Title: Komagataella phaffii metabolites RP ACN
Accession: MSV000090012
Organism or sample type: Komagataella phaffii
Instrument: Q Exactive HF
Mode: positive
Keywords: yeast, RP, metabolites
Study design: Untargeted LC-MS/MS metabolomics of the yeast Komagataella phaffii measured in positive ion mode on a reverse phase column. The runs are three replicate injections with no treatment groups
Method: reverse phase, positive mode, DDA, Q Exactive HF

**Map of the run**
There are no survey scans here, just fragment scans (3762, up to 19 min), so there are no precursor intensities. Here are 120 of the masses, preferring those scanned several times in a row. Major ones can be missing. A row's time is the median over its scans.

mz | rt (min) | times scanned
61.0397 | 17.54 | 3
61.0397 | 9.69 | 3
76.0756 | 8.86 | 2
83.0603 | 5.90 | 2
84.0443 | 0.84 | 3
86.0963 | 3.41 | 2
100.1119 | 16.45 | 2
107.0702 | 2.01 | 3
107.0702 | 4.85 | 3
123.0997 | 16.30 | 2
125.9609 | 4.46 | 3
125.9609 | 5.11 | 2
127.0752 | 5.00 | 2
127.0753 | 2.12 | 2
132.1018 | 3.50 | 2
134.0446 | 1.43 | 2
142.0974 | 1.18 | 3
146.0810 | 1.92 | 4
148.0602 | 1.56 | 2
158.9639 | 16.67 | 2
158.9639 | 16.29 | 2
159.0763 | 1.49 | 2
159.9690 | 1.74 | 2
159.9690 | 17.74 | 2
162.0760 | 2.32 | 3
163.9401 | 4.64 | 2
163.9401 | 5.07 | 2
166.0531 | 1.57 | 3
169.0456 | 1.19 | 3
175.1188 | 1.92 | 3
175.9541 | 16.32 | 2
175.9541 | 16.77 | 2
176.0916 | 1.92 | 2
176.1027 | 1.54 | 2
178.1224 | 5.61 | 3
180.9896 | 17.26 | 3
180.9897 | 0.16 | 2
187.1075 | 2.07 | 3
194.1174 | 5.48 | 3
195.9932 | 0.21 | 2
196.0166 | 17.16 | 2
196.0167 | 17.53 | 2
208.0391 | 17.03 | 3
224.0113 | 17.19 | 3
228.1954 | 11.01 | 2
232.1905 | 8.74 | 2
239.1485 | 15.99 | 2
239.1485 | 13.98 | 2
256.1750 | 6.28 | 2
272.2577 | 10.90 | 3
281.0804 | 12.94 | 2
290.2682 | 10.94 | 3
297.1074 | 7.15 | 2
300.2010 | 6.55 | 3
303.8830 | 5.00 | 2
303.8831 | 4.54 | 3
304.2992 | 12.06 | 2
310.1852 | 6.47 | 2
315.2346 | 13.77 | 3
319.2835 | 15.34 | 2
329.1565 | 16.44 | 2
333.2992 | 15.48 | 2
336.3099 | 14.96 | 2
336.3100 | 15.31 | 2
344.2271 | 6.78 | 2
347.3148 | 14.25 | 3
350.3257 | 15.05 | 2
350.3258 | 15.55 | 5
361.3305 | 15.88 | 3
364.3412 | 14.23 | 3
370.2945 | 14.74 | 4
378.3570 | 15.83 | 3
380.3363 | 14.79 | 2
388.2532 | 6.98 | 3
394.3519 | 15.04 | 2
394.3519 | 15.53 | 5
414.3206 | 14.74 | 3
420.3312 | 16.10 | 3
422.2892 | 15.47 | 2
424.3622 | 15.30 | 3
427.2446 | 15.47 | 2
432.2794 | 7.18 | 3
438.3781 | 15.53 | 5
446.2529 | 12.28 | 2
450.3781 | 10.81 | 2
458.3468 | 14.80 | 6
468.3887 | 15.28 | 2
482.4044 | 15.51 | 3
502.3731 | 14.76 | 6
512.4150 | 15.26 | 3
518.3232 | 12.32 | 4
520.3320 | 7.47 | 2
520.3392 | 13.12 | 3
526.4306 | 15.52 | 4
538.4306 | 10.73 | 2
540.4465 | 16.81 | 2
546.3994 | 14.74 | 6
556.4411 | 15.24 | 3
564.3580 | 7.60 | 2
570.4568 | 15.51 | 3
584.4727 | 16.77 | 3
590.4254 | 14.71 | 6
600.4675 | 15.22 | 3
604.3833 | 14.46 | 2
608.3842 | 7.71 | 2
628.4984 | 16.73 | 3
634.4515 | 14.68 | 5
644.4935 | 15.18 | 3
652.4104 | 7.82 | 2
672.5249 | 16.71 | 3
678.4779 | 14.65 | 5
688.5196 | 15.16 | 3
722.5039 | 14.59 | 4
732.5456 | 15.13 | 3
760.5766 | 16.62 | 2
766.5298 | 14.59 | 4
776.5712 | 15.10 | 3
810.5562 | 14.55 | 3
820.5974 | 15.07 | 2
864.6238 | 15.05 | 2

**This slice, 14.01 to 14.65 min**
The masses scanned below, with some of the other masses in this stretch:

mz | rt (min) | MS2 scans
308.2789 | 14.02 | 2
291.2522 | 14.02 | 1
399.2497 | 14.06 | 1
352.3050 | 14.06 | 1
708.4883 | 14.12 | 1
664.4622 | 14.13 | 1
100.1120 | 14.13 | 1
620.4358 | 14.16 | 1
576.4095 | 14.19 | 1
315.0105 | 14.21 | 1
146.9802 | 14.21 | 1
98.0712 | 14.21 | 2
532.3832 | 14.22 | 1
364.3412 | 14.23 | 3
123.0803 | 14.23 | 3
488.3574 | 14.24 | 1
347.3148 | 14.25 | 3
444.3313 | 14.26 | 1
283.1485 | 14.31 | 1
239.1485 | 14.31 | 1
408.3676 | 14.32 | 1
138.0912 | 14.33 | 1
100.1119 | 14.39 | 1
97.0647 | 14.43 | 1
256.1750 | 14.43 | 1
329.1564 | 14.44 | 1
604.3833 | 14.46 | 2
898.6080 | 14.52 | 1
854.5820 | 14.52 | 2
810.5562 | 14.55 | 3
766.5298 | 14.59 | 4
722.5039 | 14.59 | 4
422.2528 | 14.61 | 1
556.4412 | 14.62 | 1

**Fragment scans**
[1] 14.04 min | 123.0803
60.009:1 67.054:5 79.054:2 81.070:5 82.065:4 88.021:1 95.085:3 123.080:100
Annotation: Fragments: 95.085 C7H11+, 81.070 C6H9+, 67.054 C5H7+. Likely formula C8H10O ([M+H]+, ion C8H11O+). Likely class: Phenols.
Ranked candidates for C8H10O [M+H]+:
- 3,4-Xylenol, Cc1ccc(O)cc1C 8%
- 2,6-Xylenol, Cc1cccc(C)c1O 6%
- 4-Ethylphenol, CCc1ccc(O)cc1 5%
- 2,4-dimethylphenol, Cc1ccc(O)c(C)c1 4%
- 2,3-dimethylphenol, Cc1cccc(O)c1C 4%
- not listed 73%

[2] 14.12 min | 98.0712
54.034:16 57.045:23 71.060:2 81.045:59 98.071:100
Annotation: Assigned ions: 81.045 C4H5N2+, 57.045 C2H5N2+, 54.034 C3H4N+. Ion formula C4H8N3+; adduct and structure open.

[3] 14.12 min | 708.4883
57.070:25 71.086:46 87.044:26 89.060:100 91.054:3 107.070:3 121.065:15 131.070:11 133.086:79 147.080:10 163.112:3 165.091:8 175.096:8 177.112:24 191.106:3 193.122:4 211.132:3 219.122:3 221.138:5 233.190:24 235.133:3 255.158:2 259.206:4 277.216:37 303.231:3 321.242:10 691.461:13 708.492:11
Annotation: Neutral losses: NH3 to 691.461. Assigned product ions: 133.086 C6H13O3+, 89.060 C4H9O2+, 71.086 C5H11+. Tentatively Octoxynol-11, CC(C)(C)CC(C)(C)c1ccc(OCCOCCOCCOCCOCCOCCOCCOCCOCCOCCOCCO)cc1 (C36H66O12, [M+NH4]+).
Ranked candidates for C36H66O12 [M+NH4]+:
- Octoxynol-11, CC(C)(C)CC(C)(C)c1ccc(OCCOCCOCCOCCOCCOCCOCCOCCOCCOCCOCCO)cc1 56%
- CCCCCCCCc1ccc(OCCOCCOCCOCCOCCOCCOCCOCCOCCOCCOCCO)cc1 8%
- not listed 36%

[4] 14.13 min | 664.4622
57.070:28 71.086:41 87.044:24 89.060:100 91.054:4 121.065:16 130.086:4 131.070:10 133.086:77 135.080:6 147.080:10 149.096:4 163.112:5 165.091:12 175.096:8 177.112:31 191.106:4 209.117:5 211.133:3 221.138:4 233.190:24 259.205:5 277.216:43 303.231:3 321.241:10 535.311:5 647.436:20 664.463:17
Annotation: Fragment formulas: 277.216 C18H29O2+, 133.086 C6H13O3+, 89.060 C4H9O2+. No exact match. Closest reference: Nonoxynol-9, CCCCCCCCCc1ccc(OCCOCCOCCOCCOCCOCCOCCOCCOCCO)cc1 ([M+NH4]+ 634.4525), shifted by +30.0106 (+CH2O). Likely C34H62O11, observed as [M+NH4]+. The scaffold is a hypothesis.

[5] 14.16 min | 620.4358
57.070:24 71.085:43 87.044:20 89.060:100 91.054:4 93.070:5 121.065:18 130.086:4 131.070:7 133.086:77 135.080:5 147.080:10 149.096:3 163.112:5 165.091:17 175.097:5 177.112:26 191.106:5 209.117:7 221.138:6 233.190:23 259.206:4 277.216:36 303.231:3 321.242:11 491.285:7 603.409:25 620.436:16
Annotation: Assigned product ions: 277.216 C18H29O2+, 133.086 C6H13O3+, 89.060 C4H9O2+, 71.085 C5H11+. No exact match. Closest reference: Nonoxynol-9, CCCCCCCCCc1ccc(OCCOCCOCCOCCOCCOCCOCCOCCOCCO)cc1 ([M+NH4]+ 634.4525), shifted by -14.0157 (-CH2). That gives C32H58O10 ([M+NH4]+). Suggests one CH2 fewer (demethylated form or lower homolog).

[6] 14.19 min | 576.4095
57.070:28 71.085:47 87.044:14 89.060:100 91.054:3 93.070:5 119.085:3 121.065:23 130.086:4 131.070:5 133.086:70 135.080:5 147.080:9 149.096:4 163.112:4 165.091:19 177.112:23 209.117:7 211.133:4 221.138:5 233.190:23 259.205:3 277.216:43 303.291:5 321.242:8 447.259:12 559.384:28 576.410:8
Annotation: Neutral losses: NH3 to 559.384. Peaks explained: 559.384 C30H55O9+, 277.216 C18H29O2+, 133.086 C6H13O3+, 89.060 C4H9O2+, 71.085 C5H11+, 57.070 C4H9+. Tentatively Anapoe-X-114, CC(C)(C)CC(C)(C)c1ccc(OCCOCCOCCOCCOCCOCCOCCOCCO)cc1 (C30H54O9, [M+NH4]+).
Ranked candidates for C30H54O9 [M+NH4]+:
- Anapoe-X-114, CC(C)(C)CC(C)(C)c1ccc(OCCOCCOCCOCCOCCOCCOCCOCCO)cc1 53%
- CCCCCCCCc1ccc(OCCOCCOCCOCCOCCOCCOCCOCCO)cc1 11%
- not listed 36%

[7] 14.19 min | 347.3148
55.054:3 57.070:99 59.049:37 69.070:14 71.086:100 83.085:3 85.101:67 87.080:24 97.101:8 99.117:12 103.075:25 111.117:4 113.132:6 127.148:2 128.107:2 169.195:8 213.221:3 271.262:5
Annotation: Assigned ions: 103.075 C5H11O2+, 87.080 C5H11O+, 85.101 C6H13+, 71.086 C5H11+, 59.049 C3H7O+, 57.070 C4H9+. Likely formula C20H42O4 ([M+H]+, ion C20H43O4+). Likely class: Organooxygen compounds.

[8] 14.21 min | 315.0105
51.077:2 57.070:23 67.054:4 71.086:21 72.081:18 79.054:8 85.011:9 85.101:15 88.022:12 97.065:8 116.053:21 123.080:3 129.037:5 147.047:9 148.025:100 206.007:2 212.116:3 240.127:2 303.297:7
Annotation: Low-mass fragments fit 97.065 C6H9O+, 85.101 C6H13+, 72.081 C4H10N+, 71.086 C5H11+, 57.070 C4H9+. Ranked ion formulas (unconfirmed): C11H11N2O5S2+, score 0.29. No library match.

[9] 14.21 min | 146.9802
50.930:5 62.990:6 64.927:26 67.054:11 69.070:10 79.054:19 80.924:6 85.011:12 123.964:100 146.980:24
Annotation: No confident formula. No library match.

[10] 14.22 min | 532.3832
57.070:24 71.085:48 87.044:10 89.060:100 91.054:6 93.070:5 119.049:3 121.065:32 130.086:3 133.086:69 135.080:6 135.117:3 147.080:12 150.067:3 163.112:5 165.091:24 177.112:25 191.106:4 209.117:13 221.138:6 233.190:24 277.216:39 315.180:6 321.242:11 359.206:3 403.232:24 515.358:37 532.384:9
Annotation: Neutral losses: NH3 to 515.358. Assigned ions: 515.358 C28H51O8+, 403.232 C20H35O8+, 277.216 C18H29O2+, 233.190 C16H25O+, 121.065 C8H9O+, 71.085 C5H11+. Likely CC(C)(C)CC(C)(C)c1ccc(OCCOCCOCCOCCOCCOCCOCCO)cc1 (C28H50O8, [M+NH4]+). Likely class: Benzene and substituted derivatives.
Ranked candidates for C28H50O8 [M+NH4]+:
- CC(C)(C)CC(C)(C)c1ccc(OCCOCCOCCOCCOCCOCCOCCO)cc1 78%
- not listed 22%

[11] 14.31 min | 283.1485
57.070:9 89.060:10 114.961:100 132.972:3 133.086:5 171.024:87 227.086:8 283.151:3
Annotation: Assigned product ions: 171.024 C4H12O3PS+, 114.961 H4O3PS+. Likely formula C12H27O3PS ([M+H]+, ion C12H28O3PS+).
Ranked candidates for C12H27O3PS [M+H]+:
- CCCCOP(=S)(OCCCC)OCCCC 12%
- 1-[butoxy(butylsulfanyl)phosphoryl]oxybutane, CCCCOP(=O)(OCCCC)SCCCC 10%
- CC(C)COP(=O)(OCC(C)C)SCC(C)C 5%
- not listed 73%

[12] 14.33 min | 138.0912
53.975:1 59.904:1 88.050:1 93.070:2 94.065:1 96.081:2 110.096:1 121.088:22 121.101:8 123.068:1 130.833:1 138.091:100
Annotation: Fragments: 96.081 C6H10N+, 94.065 C6H8N+, 93.070 C7H9+. Ion formula C8H12NO+; adduct and structure open.
Ranked candidates for C8H12NO [M]+:
- 1-hydroxy-3,4,5-trimethylpyridin-1-ium, Cc1c[n+](O)cc(C)c1C 24%
- 1-hydroxy-2,4,6-trimethylpyridin-1-ium, Cc1cc(C)[n+](O)c(C)c1 8%
- 1-hydroxy-2,3,4-trimethylpyridin-1-ium, Cc1cc[n+](O)c(C)c1C 5%
- 1-hydroxy-2,4,5-trimethylpyridin-1-ium, Cc1cc(C)[n+](O)cc1C 4%
- not listed 59%

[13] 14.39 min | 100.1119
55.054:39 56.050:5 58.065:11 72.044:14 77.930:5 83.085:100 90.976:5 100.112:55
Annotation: Peaks explained: 83.085 C6H11+, 58.065 C3H8N+, 56.050 C3H6N+, 55.054 C4H7+. Likely formula C6H13N ([M+H]+, ion C6H14N+).
Ranked candidates for C6H13N [M+H]+:
- Cyclohexylamine, NC1CCCCC1 31%
- CC1CCCCN1 5%
- not listed 64%

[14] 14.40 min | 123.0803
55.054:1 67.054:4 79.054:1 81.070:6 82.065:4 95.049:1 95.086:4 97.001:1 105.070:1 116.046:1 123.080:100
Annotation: Assigned ions: 95.086 C7H11+, 81.070 C6H9+, 67.054 C5H7+. Likely formula C8H10O ([M+H]+, ion C8H11O+).
Ranked candidates for C8H10O [M+H]+:
- 4-Ethylphenol, CCc1ccc(O)cc1 9%
- 2-Phenylethanol, OCCc1ccccc1 4%
- 2-Ethylphenol, CCc1ccccc1O 3%
- 2-Methylbenzyl alcohol, Cc1ccccc1CO 3%
- not listed 81%

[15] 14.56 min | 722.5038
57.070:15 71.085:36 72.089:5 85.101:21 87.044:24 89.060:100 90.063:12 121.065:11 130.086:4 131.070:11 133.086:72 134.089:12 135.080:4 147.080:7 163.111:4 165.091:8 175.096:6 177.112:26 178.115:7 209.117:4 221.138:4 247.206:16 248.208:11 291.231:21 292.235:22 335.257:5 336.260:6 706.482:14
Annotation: Peaks explained: 291.231 C19H31O2+, 177.112 C8H17O4+, 133.086 C6H13O3+, 89.060 C4H9O2+, 87.044 C4H7O2+, 71.085 C5H11+. [M+NH4]+ of C37H68O12; a weak lead is CCCCCCCCCc1ccc(OCCOCCOCCOCCOCCOCCOCCOCCOCCOCCOCCO)cc1 or something close to it. Likely class: Phenol ethers.
Ranked candidates for C37H68O12 [M+NH4]+:
- CCCCCCCCCc1ccc(OCCOCCOCCOCCOCCOCCOCCOCCOCCOCCOCCO)cc1 37%
- CCCCCCC(C)(C)c1ccc(OCCOCCOCCOCCOCCOCCOCCOCCOCCOCCOCCO)cc1 11%
- CCC(C)CCC(CC)c1ccc(OCCOCCOCCOCCOCCOCCOCCOCCOCCOCCOCCO)cc1 6%
- not listed 46%

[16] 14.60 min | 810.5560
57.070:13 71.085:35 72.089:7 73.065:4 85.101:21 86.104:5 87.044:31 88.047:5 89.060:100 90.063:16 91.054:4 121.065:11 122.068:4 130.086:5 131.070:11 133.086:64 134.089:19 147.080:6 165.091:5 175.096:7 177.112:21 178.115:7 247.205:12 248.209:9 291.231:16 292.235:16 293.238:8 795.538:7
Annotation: Peaks explained: 177.112 C8H17O4+, 133.086 C6H13O3+, 89.060 C4H9O2+, 87.044 C4H7O2+, 85.101 C6H13+, 71.085 C5H11+. [M+NH4]+ of C41H76O14; a weak lead is CCCCCCCCCc1ccc(OCCOCCOCCOCCOCCOCCOCCOCCOCCOCCOCCOCCOCCO)cc1 or something close to it.
Ranked candidates for C41H76O14 [M+NH4]+:
- CCCCCCCCCc1ccc(OCCOCCOCCOCCOCCOCCOCCOCCOCCOCCOCCOCCOCCO)cc1 23%
- CCCCCCC(C)(C)c1ccc(OCCOCCOCCOCCOCCOCCOCCOCCOCCOCCOCCOCCOCCO)cc1 5%
- CCC(C)CCC(CC)c1ccc(OCCOCCOCCOCCOCCOCCOCCOCCOCCOCCOCCOCCOCCO)cc1 5%
- CCCCCC(C)(CC)c1ccc(OCCOCCOCCOCCOCCOCCOCCOCCOCCOCCOCCOCCOCCO)cc1 3%
- not listed 64%

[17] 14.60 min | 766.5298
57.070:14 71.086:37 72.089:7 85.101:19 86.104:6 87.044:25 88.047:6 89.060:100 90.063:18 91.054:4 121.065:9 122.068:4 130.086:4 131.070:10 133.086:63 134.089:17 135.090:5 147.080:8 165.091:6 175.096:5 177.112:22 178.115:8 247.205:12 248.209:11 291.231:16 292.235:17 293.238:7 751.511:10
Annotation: Assigned product ions: 133.086 C6H13O3+, 89.060 C4H9O2+. [M+NH4]+ of C39H72O13; a weak lead is CCCCCCCCCc1ccc(OCCOCCOCCOCCOCCOCCOCCOCCOCCOCCOCCOCCO)cc1 or something close to it.
Ranked candidates for C39H72O13 [M+NH4]+:
- CCCCCCCCCc1ccc(OCCOCCOCCOCCOCCOCCOCCOCCOCCOCCOCCOCCO)cc1 32%
- CCCCCCC(C)(C)c1ccc(OCCOCCOCCOCCOCCOCCOCCOCCOCCOCCOCCOCCO)cc1 4%
- not listed 64%

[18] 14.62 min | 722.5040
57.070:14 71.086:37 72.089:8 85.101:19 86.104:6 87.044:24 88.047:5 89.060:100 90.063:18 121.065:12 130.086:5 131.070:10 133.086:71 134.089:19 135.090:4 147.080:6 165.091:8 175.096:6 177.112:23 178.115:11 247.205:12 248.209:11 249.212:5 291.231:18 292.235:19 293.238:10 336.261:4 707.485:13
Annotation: Fragment formulas: 133.086 C6H13O3+, 89.060 C4H9O2+, 87.044 C4H7O2+, 71.086 C5H11+. [M+NH4]+ of C37H68O12; a weak lead is CCCCCCCCCc1ccc(OCCOCCOCCOCCOCCOCCOCCOCCOCCOCCOCCO)cc1 or something close to it. Likely class: Phenol ethers.
Ranked candidates for C37H68O12 [M+NH4]+:
- CCCCCCCCCc1ccc(OCCOCCOCCOCCOCCOCCOCCOCCOCCOCCOCCO)cc1 37%
- CCCCCCC(C)(C)c1ccc(OCCOCCOCCOCCOCCOCCOCCOCCOCCOCCOCCO)cc1 11%
- CCC(C)CCC(CC)c1ccc(OCCOCCOCCOCCOCCOCCOCCOCCOCCOCCOCCO)cc1 6%
- not listed 46%

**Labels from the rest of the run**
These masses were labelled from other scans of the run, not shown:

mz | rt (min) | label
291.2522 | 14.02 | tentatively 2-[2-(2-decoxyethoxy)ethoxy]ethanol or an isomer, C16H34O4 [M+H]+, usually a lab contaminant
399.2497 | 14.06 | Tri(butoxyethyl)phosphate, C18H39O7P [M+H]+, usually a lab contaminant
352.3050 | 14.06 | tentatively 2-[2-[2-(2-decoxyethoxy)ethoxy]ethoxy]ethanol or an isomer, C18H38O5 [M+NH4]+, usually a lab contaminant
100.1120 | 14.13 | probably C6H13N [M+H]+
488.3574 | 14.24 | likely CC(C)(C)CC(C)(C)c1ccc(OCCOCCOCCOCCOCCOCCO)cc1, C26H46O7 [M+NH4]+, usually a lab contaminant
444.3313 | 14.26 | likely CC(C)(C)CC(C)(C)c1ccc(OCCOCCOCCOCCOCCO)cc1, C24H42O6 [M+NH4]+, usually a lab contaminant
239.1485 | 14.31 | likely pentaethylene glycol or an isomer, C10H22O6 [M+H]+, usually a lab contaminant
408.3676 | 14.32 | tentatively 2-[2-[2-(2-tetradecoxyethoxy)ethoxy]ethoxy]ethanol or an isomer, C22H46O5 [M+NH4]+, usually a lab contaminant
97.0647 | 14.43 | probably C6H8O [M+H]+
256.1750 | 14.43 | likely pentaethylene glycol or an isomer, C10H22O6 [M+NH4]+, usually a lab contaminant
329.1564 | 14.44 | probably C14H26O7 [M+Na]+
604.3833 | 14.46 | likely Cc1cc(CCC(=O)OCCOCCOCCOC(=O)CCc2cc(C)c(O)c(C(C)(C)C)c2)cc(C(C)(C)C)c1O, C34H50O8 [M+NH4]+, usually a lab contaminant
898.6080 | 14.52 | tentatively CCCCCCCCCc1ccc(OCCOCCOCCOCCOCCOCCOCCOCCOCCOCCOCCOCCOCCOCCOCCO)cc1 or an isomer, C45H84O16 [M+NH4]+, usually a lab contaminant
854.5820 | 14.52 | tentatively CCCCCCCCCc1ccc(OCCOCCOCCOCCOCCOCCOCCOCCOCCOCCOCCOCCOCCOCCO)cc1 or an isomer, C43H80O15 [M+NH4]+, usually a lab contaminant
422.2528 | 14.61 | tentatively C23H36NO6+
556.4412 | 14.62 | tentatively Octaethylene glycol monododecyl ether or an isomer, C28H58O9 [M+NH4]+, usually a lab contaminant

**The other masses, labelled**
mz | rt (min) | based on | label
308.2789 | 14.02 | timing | probably [M+NH4]+ of the molecule that gives 291.2522 (tentatively 2-[2-(2-decoxyethoxy)ethoxy]ethanol or an isomer), usually a lab contaminant
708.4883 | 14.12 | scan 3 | tentatively Octoxynol-11, C36H66O12 [M+NH4]+, usually a lab contaminant
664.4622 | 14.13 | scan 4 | probably C34H62O11 [M+NH4]+, in a PEG-type series, so probably a contaminant
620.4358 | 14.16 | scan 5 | probably C32H58O10 [M+NH4]+, in a PEG-type series, so probably a contaminant
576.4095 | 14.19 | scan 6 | tentatively Anapoe-X-114, C30H54O9 [M+NH4]+, usually a lab contaminant
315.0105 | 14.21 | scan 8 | unlabelled
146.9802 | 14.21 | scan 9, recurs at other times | unlabelled (perhaps background, or a peak's tail)
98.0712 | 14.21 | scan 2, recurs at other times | C4H8N3+ (perhaps background, or a peak's tail)
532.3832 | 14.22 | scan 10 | likely CC(C)(C)CC(C)(C)c1ccc(OCCOCCOCCOCCOCCOCCOCCO)cc1, C28H50O8 [M+NH4]+, usually a lab contaminant
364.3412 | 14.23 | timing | probably [M+NH4]+ of the molecule that gives 347.3148 (C20H42O4)
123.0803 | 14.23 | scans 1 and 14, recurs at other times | probably C8H10O [M+H]+ (perhaps background, or a peak's tail)
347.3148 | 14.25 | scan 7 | probably C20H42O4 [M+H]+
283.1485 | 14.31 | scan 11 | probably C12H27O3PS [M+H]+
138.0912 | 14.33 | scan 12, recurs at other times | C8H12NO+ (perhaps background, or a peak's tail)
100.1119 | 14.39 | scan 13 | probably C6H13N [M+H]+
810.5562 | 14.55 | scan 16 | tentatively CCCCCCCCCc1ccc(OCCOCCOCCOCCOCCOCCOCCOCCOCCOCCOCCOCCOCCO)cc1 or an isomer, C41H76O14 [M+NH4]+, usually a lab contaminant
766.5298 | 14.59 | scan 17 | tentatively CCCCCCCCCc1ccc(OCCOCCOCCOCCOCCOCCOCCOCCOCCOCCOCCOCCO)cc1 or an isomer, C39H72O13 [M+NH4]+, usually a lab contaminant
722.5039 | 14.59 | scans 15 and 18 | tentatively CCCCCCCCCc1ccc(OCCOCCOCCOCCOCCOCCOCCOCCOCCOCCOCCO)cc1 or an isomer, C37H68O12 [M+NH4]+, usually a lab contaminant

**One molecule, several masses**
- At 14.02 min, 2 masses probably come from one molecule, tentatively 2-[2-(2-decoxyethoxy)ethoxy]ethanol or an isomer (C16H34O4), usually a lab contaminant: 291.2522 [M+H]+ and 308.2789 [M+NH4]+.
- At 14.25 min, 2 masses probably come from one molecule, C20H42O4: 347.3148 [M+H]+ and 364.3412 [M+NH4]+.